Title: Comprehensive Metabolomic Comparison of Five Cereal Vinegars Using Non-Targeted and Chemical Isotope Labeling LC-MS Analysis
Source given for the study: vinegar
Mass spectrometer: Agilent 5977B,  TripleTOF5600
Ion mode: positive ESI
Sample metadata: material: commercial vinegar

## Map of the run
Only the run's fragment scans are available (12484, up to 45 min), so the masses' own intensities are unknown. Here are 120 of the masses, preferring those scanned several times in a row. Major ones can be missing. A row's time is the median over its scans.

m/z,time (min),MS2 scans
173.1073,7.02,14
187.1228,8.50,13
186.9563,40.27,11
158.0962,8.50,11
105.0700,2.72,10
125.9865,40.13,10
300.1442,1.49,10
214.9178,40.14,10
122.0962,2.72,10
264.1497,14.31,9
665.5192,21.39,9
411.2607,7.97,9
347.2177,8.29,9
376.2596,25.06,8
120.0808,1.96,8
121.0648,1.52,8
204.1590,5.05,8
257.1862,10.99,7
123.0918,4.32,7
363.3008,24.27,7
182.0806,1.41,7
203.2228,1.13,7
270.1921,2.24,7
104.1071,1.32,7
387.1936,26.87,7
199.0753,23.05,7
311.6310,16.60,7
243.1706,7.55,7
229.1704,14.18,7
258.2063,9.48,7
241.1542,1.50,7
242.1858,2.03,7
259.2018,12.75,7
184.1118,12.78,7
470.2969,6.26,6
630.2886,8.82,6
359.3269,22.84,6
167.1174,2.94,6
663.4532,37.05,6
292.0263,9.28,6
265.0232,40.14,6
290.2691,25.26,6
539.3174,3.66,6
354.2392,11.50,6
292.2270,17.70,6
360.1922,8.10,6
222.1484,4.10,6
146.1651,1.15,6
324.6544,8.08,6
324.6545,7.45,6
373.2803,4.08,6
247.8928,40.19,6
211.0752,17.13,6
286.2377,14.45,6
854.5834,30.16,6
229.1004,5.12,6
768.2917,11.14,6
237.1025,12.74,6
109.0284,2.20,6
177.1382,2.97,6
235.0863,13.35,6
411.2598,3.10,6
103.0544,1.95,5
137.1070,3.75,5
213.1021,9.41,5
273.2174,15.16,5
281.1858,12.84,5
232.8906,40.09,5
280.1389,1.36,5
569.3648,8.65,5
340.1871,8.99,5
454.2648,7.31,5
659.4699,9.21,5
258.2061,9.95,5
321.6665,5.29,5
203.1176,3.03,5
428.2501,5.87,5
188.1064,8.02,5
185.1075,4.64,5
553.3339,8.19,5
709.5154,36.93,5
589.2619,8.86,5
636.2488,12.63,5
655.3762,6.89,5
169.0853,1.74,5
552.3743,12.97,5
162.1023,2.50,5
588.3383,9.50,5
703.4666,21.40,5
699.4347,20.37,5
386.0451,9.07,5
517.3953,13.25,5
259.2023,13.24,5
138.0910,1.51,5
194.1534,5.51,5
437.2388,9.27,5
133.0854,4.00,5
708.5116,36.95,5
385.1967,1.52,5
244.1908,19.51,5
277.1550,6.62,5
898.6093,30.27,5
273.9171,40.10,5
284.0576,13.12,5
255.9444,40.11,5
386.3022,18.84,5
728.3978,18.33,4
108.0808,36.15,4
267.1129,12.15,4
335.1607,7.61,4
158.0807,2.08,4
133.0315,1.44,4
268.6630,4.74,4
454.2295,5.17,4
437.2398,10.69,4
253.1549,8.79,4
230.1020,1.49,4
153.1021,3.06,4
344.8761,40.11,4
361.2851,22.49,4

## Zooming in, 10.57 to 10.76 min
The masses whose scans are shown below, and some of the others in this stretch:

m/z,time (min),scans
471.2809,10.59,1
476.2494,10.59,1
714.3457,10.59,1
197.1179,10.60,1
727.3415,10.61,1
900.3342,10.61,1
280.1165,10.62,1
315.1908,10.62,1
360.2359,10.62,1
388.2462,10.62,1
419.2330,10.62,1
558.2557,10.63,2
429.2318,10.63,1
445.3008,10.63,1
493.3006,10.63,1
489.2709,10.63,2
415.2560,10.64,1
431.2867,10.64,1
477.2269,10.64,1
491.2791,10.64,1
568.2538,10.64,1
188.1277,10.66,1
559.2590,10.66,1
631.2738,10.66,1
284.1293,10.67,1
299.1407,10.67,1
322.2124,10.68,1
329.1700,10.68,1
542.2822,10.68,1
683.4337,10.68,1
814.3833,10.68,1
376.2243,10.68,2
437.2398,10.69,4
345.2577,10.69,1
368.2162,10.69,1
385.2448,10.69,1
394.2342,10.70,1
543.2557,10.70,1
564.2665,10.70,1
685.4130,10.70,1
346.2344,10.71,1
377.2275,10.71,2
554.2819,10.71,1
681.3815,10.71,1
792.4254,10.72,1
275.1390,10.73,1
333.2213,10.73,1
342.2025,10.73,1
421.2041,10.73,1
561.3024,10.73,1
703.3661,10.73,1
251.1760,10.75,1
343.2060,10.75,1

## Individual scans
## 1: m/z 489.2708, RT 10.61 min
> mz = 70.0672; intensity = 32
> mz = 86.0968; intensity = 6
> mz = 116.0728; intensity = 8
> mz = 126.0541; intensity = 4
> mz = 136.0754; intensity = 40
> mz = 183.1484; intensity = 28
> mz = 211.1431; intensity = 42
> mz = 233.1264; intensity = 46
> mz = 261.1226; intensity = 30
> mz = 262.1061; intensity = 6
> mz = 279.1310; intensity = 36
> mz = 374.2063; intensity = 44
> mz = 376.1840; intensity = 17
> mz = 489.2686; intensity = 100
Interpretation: Tentatively CC(C)CC(N)C(=O)N1CCCC1C(=O)NC(Cc1ccc(O)cc1)C(=O)N1CCCC1C(=O)O or a related isomer (C25H36N4O6, [M+H]+). (p = 0.66). Likely class: Polypeptides.
Peaks: 86.0968 C5H12N+; 126.0541 C6H8NO2+; 136.0754 C8H10NO+; 183.1484 C10H19N2O+; 211.1431 C11H19N2O2+; 261.1226 C14H17N2O3+; 279.1310 C9H19N4O6+; 374.2063 C20H28N3O4+; 376.1840 C19H26N3O5+; 489.2686 C25H37N4O6+ precursor

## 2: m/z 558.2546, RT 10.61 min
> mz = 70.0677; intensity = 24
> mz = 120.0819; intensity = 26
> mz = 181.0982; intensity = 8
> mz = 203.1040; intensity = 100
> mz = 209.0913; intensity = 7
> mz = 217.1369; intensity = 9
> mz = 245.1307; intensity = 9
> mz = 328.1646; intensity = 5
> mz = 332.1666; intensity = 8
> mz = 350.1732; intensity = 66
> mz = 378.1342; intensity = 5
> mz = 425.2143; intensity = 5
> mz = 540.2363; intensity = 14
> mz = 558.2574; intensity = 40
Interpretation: Likely formula C27H35N5O8 ([M+H]+, ion C27H36N5O8+). (p = 0.93).
Ranked candidates for C27H35N5O8 [M+H]+: O=C1CCC(C(=O)N2CCCC2C(=O)NC(Cc2ccccc2)C(=O)N2CCCC2C(=O)NC(CO)C(=O)O)N1 (in silico), p=0.17; something else, p=0.83
Peaks: 120.0819 C8H10N+; 181.0982 C9H13N2O2+; 203.1040 C8H15N2O4+; 209.0913 C10H13N2O3+; 245.1307 C19H17+; 328.1646 C18H22N3O3+; 332.1666 C22H22NO2+; 378.1342 C22H20NO5+; 425.2143 C22H33O8+; 558.2574 C27H36N5O8+ precursor

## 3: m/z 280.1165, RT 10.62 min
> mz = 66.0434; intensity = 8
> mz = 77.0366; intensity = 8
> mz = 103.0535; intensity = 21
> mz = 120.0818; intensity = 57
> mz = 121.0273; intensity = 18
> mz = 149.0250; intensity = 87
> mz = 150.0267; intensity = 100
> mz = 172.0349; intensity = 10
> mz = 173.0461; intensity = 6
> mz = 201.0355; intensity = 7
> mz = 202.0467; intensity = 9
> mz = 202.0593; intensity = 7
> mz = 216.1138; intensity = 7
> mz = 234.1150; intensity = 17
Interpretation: Ion formula probably C14H18NO5+. (p = 0.60).
Peaks: 103.0535 C8H7+; 120.0818 C8H10N+; 121.0273 C7H5O2+

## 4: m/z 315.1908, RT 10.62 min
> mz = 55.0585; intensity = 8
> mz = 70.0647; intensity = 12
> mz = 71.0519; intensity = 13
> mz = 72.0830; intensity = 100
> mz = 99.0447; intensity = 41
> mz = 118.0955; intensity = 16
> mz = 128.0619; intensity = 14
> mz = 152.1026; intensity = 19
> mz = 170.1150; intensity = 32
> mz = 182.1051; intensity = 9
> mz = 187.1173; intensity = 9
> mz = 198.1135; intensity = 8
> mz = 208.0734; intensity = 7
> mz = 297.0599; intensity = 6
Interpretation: Likely formula C15H26N2O5 ([M+H]+, ion C15H27N2O5+). Much of the strong signal is not assigned to this ion.

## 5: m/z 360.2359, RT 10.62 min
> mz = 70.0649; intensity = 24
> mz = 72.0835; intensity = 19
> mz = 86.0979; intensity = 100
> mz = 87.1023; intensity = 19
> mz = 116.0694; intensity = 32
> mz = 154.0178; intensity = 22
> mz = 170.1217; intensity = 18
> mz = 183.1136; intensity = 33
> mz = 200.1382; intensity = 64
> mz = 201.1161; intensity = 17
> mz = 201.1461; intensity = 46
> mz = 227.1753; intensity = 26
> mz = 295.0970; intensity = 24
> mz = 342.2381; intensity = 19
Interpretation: Ion formula probably C18H34NO6+. This spectrum alone may not be enough to confirm it. Much of the strong signal is not assigned to this ion.

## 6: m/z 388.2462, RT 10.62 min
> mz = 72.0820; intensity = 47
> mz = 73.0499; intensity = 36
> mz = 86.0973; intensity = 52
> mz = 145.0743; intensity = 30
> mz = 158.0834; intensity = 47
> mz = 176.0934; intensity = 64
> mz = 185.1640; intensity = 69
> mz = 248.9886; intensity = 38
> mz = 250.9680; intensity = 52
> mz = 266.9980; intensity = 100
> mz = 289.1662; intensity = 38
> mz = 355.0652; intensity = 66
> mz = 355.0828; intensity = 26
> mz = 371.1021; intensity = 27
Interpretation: Fragments with one fitting formula: 86.0973 C5H12N+, 72.0820 C4H10N+. Possible markers: 86.0973 (leucine or isoleucine immonium). Formula: undetermined. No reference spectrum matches.

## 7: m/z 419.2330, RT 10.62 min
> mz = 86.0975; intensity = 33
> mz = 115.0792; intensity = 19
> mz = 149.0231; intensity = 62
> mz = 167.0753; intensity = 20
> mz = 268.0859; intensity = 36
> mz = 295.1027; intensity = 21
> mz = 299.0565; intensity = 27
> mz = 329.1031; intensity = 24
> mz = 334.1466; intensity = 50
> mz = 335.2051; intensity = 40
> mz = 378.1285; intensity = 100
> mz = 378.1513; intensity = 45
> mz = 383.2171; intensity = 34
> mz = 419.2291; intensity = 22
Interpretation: Fragments with one fitting formula: 86.0975 C5H12N+. Possible markers: 86.0975 (leucine or isoleucine immonium). Formula: undetermined. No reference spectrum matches.

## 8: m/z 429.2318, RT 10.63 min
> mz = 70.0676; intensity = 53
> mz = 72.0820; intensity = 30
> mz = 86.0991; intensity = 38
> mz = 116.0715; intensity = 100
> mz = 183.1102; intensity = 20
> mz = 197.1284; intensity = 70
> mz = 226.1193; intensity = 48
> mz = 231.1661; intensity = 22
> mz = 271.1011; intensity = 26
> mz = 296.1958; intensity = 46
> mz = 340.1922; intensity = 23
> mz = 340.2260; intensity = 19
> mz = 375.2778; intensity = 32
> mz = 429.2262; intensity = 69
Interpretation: Fragments with one fitting formula: 116.0715 C5H10NO2+, 72.0820 C4H10N+. Formula: undetermined. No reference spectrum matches.

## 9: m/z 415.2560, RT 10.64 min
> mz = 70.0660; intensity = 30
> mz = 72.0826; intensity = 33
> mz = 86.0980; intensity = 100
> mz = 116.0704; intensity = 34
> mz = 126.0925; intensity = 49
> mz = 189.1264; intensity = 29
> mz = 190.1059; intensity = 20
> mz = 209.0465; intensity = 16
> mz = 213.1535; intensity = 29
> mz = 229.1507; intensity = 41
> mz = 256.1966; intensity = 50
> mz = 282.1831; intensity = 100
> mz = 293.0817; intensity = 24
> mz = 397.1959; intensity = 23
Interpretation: Fragments with one fitting formula: 126.0925 C7H12NO+, 116.0704 C5H10NO2+, 70.0660 C4H8N+. Possible markers: 70.0660 (proline immonium). Formula: undetermined. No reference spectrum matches.

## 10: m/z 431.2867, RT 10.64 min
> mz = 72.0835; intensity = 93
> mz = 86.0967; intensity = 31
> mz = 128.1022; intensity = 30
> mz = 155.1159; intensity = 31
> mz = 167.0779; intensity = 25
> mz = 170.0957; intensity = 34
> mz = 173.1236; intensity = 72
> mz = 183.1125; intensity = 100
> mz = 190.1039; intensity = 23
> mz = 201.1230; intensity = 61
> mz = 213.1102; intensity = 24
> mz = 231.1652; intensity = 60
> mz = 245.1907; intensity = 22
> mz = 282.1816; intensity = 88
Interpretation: Ion formula probably C20H39N4O6+.

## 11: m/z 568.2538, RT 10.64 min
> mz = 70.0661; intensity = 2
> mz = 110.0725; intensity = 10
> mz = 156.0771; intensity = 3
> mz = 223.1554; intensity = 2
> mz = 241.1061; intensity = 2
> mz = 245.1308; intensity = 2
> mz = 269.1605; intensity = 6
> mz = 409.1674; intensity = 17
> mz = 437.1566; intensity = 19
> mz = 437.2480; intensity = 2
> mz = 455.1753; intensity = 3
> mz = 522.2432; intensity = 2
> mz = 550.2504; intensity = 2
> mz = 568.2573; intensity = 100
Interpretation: Ion formula probably C24H38N7O7S+. (p = 0.57).
Ranked candidates for C24H37N7O7S [M+H]+: CSCCC(NC(=O)CNC(=O)C1CCC(=O)N1)C(=O)NC(Cc1cnc[nH]1)C(=O)NC(CC(C)C)C(=O)O (in silico), p=0.11; something else, p=0.89
Peaks: 70.0661 C4H8N+; 156.0771 C6H10N3O2+; 455.1753 C23H27N4O4S+; 568.2573 C24H38N7O7S+ precursor

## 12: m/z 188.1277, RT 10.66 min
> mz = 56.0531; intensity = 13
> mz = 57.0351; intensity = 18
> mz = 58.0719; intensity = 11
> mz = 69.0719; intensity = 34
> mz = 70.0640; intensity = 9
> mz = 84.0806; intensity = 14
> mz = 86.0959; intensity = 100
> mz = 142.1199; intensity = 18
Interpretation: Likely formula C9H17NO3 ([M+H]+, ion C9H18NO3+). (p = 0.87).
Peaks: 70.0640 C4H8N+; 84.0806 C5H10N+; 86.0959 C5H12N+

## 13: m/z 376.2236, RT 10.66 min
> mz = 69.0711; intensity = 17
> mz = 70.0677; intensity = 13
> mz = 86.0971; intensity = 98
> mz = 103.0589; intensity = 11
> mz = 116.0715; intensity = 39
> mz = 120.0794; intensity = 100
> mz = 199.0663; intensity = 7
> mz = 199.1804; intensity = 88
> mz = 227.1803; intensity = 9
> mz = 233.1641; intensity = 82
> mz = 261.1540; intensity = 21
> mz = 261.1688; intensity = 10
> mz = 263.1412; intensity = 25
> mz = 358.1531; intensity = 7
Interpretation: Fragments with one fitting formula: 116.0715 C5H10NO2+, 86.0971 C5H12N+, 69.0711 C5H9+. Possible markers: 86.0971 (leucine or isoleucine immonium). Formula: undetermined. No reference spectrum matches.

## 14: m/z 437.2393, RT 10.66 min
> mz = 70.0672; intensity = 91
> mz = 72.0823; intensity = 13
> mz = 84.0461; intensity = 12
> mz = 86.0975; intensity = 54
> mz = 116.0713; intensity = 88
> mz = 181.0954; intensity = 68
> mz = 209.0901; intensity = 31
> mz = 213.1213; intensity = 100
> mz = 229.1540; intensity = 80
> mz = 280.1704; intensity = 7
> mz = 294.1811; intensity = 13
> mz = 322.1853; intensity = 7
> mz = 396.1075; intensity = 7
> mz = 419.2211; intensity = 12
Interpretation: Likely formula C21H32N4O6 ([M+H]+, ion C21H33N4O6+). (p = 0.98).
Peaks: 86.0975 C5H12N+; 116.0713 C5H10NO2+; 229.1540 C11H21N2O3+; 280.1704 C19H22NO+; 294.1811 C15H24N3O3+

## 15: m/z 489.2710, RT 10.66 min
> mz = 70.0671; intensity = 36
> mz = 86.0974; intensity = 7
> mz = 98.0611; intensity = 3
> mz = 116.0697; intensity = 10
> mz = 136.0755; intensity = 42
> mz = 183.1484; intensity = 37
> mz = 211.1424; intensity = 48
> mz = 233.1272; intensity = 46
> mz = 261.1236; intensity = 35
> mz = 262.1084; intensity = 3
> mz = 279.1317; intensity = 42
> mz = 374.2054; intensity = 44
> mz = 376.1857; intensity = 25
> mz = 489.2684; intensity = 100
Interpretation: Ion formula C25H37N4O6+; adduct and structure open. (p = 1.00).
Peaks: 86.0974 C5H12N+; 98.0611 C5H8NO+; 116.0697 C5H10NO2+; 136.0755 C8H10NO+; 183.1484 C10H19N2O+; 233.1272 C13H17N2O2+; 261.1236 C14H17N2O3+; 262.1084 C14H16NO4+; 279.1317 C9H19N4O6+; 374.2054 C20H28N3O4+; 376.1857 C19H26N3O5+; 489.2684 C25H37N4O6+ precursor

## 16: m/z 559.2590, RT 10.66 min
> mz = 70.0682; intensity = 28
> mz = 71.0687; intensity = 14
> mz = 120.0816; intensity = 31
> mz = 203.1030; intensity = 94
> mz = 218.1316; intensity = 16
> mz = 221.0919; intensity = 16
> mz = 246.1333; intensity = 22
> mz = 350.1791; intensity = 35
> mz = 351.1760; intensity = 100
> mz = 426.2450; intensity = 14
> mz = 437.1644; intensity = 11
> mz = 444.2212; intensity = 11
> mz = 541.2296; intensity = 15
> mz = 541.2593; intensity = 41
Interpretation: Likely formula C27H35N5O8 ([M+H]+, ion C27H36N5O8+). The selected precursor is its M+1 isotope peak. (p = 0.82)

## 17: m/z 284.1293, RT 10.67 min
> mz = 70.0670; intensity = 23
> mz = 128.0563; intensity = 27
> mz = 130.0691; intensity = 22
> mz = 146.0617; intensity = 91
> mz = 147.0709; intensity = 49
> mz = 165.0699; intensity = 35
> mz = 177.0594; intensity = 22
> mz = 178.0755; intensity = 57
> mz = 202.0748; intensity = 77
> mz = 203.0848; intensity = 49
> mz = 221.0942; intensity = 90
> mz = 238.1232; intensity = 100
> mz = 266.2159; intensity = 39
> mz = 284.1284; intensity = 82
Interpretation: Ion formula probably C17H18NO3+. Much of the strong signal is not assigned to this ion.

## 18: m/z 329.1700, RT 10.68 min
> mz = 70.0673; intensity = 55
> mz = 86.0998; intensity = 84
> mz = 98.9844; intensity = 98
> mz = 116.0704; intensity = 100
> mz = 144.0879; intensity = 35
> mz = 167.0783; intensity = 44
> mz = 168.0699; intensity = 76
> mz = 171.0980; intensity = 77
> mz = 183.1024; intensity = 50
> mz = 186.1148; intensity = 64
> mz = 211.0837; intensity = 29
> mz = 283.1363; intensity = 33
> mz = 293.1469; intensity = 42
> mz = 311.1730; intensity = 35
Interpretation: Fragments with one fitting formula: 116.0704 C5H10NO2+. Formula: undetermined. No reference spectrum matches.

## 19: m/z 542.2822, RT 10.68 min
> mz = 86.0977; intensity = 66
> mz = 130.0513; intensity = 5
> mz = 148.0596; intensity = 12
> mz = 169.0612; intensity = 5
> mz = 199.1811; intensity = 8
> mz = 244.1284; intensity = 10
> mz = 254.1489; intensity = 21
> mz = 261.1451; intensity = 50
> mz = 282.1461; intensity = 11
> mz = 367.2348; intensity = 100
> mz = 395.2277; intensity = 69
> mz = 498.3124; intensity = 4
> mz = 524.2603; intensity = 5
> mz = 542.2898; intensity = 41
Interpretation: Likely formula C24H39N5O9 ([M+H]+, ion C24H40N5O9+). (p = 0.77).
Peaks: 148.0596 C5H10NO4+; 169.0612 C7H9N2O3+; 199.1811 C11H23N2O+; 244.1284 C10H18N3O4+; 254.1489 C12H20N3O3+; 261.1451 C11H21N2O5+

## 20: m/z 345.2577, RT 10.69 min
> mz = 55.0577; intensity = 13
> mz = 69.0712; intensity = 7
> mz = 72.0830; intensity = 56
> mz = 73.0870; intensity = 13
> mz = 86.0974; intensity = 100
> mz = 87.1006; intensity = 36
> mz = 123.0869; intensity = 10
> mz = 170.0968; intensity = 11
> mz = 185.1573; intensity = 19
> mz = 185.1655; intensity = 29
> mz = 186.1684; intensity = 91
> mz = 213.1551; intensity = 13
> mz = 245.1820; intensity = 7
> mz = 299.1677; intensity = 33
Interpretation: Fragments with one fitting formula: 86.0974 C5H12N+. Possible markers: 86.0974 (leucine or isoleucine immonium). Formula: undetermined. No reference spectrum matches.

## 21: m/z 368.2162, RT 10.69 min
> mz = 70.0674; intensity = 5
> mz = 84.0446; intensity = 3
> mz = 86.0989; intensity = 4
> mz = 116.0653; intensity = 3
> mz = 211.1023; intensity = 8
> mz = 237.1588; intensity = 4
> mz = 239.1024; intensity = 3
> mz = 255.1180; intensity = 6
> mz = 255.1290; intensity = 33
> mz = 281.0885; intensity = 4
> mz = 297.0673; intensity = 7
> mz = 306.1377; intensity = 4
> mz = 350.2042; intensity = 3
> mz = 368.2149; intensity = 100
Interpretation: Losses from the precursor: H2O to 350.2042. Fragments with one fitting formula: 84.0446 C4H6NO+. Formula: undetermined. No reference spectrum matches.

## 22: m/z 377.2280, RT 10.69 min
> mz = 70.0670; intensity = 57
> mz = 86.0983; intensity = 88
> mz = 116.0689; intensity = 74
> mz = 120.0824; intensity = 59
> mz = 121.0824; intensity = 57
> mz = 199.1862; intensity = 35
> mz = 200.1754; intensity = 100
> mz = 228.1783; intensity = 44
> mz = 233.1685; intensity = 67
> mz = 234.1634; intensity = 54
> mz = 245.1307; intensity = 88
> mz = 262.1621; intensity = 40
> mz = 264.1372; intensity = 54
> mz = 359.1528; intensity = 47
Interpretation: Ion formula probably C20H30N3O4+. The selected precursor is its M+1 isotope peak.

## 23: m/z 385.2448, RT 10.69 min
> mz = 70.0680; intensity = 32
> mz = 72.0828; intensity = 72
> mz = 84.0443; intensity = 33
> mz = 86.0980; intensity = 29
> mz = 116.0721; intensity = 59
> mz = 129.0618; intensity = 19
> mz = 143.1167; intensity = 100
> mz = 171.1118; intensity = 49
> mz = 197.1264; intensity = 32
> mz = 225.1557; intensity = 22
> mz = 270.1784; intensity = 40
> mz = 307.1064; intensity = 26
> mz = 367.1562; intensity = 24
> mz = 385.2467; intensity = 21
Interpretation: Ion formula probably C18H33N4O5+. This scan alone may not settle the call.

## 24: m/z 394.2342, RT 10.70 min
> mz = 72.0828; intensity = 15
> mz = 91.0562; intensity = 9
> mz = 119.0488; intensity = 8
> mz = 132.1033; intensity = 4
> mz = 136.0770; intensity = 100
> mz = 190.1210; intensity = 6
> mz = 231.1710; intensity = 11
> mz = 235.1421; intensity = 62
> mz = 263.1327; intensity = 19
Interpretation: Ion formula C20H32N3O5+; adduct and structure open. This scan alone may not settle the call.

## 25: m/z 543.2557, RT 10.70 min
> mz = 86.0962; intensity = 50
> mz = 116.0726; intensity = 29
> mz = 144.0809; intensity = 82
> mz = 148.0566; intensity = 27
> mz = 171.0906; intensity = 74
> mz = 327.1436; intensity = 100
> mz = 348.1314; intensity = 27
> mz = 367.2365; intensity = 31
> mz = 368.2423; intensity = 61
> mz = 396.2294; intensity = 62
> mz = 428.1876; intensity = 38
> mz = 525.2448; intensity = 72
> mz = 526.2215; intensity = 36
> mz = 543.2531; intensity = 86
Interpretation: Losses from the precursor: H2O to 525.2448. Fragments with one fitting formula: 144.0809 C10H10N+, 86.0962 C5H12N+. Possible markers: 86.0962 (leucine or isoleucine immonium). Formula: undetermined. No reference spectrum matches.

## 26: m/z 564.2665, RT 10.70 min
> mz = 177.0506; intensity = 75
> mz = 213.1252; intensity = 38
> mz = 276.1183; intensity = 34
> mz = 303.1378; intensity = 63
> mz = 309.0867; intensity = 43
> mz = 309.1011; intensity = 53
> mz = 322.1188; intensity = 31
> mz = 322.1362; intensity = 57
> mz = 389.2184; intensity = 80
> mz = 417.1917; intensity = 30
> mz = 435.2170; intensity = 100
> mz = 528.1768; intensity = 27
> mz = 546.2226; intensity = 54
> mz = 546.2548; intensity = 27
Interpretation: Comes out with scan 19, and together they fit one molecule, C24H39N5O9, as [M+H]+ there and [M+Na]+ here. The ion is then C24H39N5NaO9+.
Peaks: 177.0506 C5H9N2O5+; 213.1252 C13H18NaO+; 546.2548 C24H37N5NaO8+ loss of H2O

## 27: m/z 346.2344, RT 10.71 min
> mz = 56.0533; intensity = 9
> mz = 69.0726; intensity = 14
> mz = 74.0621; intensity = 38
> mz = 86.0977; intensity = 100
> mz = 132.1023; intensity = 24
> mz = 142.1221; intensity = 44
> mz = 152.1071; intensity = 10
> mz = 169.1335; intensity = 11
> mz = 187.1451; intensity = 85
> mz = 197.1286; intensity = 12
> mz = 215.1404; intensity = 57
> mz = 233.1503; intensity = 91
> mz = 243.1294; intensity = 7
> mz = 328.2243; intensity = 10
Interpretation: Likely formula C16H31N3O5 ([M+H]+, ion C16H32N3O5+). (p = 0.96). Likely class: Polypeptides.
Ranked candidates for C16H31N3O5 [M+H]+: Thr-Ile-Ile, CCC(C)C(NC(=O)C(NC(=O)C(N)C(C)O)C(C)CC)C(=O)O, p=0.13; Thr-Ile-Leu, CCC(C)C(NC(=O)C(N)C(C)O)C(=O)NC(CC(C)C)C(=O)O, p=0.07; Thr-Leu-Ile, CCC(C)C(NC(=O)C(CC(C)C)NC(=O)C(N)C(C)O)C(=O)O, p=0.05; something else, p=0.75
Peaks: 86.0977 C5H12N+; 132.1023 C6H14NO2+; 142.1221 C8H16NO+; 152.1071 C9H14NO+; 169.1335 C9H17N2O+; 187.1451 C9H19N2O2+; 197.1286 C10H17N2O2+; 215.1404 C10H19N2O3+; 233.1503 C10H21N2O4+; 328.2243 C16H30N3O4+ loss of H2O

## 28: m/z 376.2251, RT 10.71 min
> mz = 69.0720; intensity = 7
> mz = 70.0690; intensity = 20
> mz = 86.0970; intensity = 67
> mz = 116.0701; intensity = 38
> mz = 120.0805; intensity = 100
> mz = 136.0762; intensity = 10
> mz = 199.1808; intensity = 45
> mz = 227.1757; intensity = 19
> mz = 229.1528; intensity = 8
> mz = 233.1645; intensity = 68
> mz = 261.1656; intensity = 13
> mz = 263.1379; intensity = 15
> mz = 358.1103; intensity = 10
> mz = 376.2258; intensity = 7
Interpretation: Tentatively Leu-Phe-Pro, CC(C)CC(N)C(=O)NC(Cc1ccccc1)C(=O)N1CCCC1C(=O)O or a related isomer (C20H29N3O4, [M+H]+). (p = 0.52).
Ranked candidates for C20H29N3O4 [M+H]+: Leu-Phe-Pro, CC(C)CC(N)C(=O)NC(Cc1ccccc1)C(=O)N1CCCC1C(=O)O, p=0.22; Ile-Phe-Pro, CCC(C)C(N)C(=O)NC(Cc1ccccc1)C(=O)N1CCCC1C(=O)O, p=0.09; Phe-Leu-Pro, CC(C)CC(NC(=O)C(N)Cc1ccccc1)C(=O)N1CCCC1C(=O)O, p=0.04; Phe-Ile-Pro, CCC(C)C(NC(=O)C(N)Cc1ccccc1)C(=O)N1CCCC1C(=O)O, p=0.04; something else, p=0.61
Peaks: 86.0970 C5H12N+; 116.0701 C5H10NO2+; 120.0805 C8H10N+; 136.0762 C8H10NO+; 199.1808 C11H23N2O+; 227.1757 C12H23N2O2+; 233.1645 C14H21N2O+; 263.1379 C14H19N2O3+; 376.2258 C20H30N3O4+ precursor

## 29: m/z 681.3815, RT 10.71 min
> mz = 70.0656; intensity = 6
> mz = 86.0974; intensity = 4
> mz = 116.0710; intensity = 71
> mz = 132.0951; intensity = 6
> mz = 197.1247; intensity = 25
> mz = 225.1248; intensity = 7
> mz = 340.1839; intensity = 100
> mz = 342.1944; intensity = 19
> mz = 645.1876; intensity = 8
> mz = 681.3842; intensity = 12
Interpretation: Fragments with one fitting formula: 116.0710 C5H10NO2+, 70.0656 C4H8N+. Formula: undetermined. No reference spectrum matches.

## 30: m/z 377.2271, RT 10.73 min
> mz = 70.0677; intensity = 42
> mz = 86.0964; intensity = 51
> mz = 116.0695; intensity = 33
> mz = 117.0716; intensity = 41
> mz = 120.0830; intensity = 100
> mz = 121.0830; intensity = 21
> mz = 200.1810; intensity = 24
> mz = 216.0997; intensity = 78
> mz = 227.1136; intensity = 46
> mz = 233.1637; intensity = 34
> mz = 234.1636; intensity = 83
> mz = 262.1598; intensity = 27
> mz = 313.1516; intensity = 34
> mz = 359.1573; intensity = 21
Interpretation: Ion formula probably C20H30N3O4+. The selected precursor is its M+1 isotope peak.

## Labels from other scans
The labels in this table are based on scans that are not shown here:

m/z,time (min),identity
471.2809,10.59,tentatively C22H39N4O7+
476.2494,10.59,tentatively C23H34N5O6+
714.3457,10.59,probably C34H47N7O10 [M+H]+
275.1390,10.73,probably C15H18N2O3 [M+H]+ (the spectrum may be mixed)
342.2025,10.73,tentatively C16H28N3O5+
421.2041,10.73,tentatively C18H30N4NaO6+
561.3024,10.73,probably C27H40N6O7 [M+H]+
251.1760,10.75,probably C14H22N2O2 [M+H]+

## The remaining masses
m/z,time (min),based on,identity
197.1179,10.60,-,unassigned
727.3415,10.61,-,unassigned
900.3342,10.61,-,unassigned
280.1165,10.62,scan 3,tentatively C14H18NO5+
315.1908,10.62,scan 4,probably C15H26N2O5 [M+H]+ (the spectrum may be mixed)
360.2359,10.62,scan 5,tentatively C18H34NO6+ (the spectrum may be mixed)
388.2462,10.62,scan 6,unassigned
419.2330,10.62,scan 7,unassigned
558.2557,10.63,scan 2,probably C27H35N5O8 [M+H]+
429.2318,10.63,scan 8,unassigned
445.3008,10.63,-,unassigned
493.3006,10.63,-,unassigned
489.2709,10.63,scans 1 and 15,"tentatively CC(C)CC(N)C(=O)N1CCCC1C(=O)NC(Cc1ccc(O)cc1)C(=O)N1CCCC1C(=O)O or an isomer, C25H36N4O6 [M+H]+"
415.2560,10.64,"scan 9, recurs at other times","unassigned (perhaps background, or a peak's tail)"
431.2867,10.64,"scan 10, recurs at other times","tentatively C20H39N4O6+ (perhaps background, or a peak's tail)"
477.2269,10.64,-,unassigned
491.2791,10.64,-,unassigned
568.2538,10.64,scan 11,tentatively C24H38N7O7S+
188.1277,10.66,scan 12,probably C9H17NO3 [M+H]+
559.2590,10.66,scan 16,perhaps an isotope peak of C27H36N5O8+
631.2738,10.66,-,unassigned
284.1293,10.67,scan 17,tentatively C17H18NO3+ (the spectrum may be mixed)
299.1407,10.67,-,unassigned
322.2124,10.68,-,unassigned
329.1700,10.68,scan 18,unassigned
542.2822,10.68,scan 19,probably C24H39N5O9 [M+H]+
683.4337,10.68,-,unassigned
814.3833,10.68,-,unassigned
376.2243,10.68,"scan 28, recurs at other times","tentatively Leu-Phe-Pro or an isomer, C20H29N3O4 [M+H]+ (perhaps background, or a peak's tail)"
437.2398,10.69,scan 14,probably C21H32N4O6 [M+H]+
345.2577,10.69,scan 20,unassigned
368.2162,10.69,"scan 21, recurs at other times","unassigned (perhaps background, or a peak's tail)"
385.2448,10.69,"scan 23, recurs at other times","tentatively C18H33N4O5+ (perhaps background, or a peak's tail)"
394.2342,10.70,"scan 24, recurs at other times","probably C20H32N3O5+ (perhaps background, or a peak's tail)"
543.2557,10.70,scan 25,unassigned
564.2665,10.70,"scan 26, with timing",probably [M+Na]+ of the molecule that gives 542.2822 (C24H39N5O9)
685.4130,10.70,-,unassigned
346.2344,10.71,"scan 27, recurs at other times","probably C16H31N3O5 [M+H]+ (perhaps background, or a peak's tail)"
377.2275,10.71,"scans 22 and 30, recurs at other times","perhaps an isotope peak of C20H30N3O4+ (perhaps background, or a peak's tail)"
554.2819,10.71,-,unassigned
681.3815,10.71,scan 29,unassigned
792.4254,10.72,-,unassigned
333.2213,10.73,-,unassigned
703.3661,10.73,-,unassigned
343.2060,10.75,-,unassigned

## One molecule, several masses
- At 10.68 min, 2 masses probably come from one molecule, C24H39N5O9: 542.2822 [M+H]+ and 564.2665 [M+Na]+.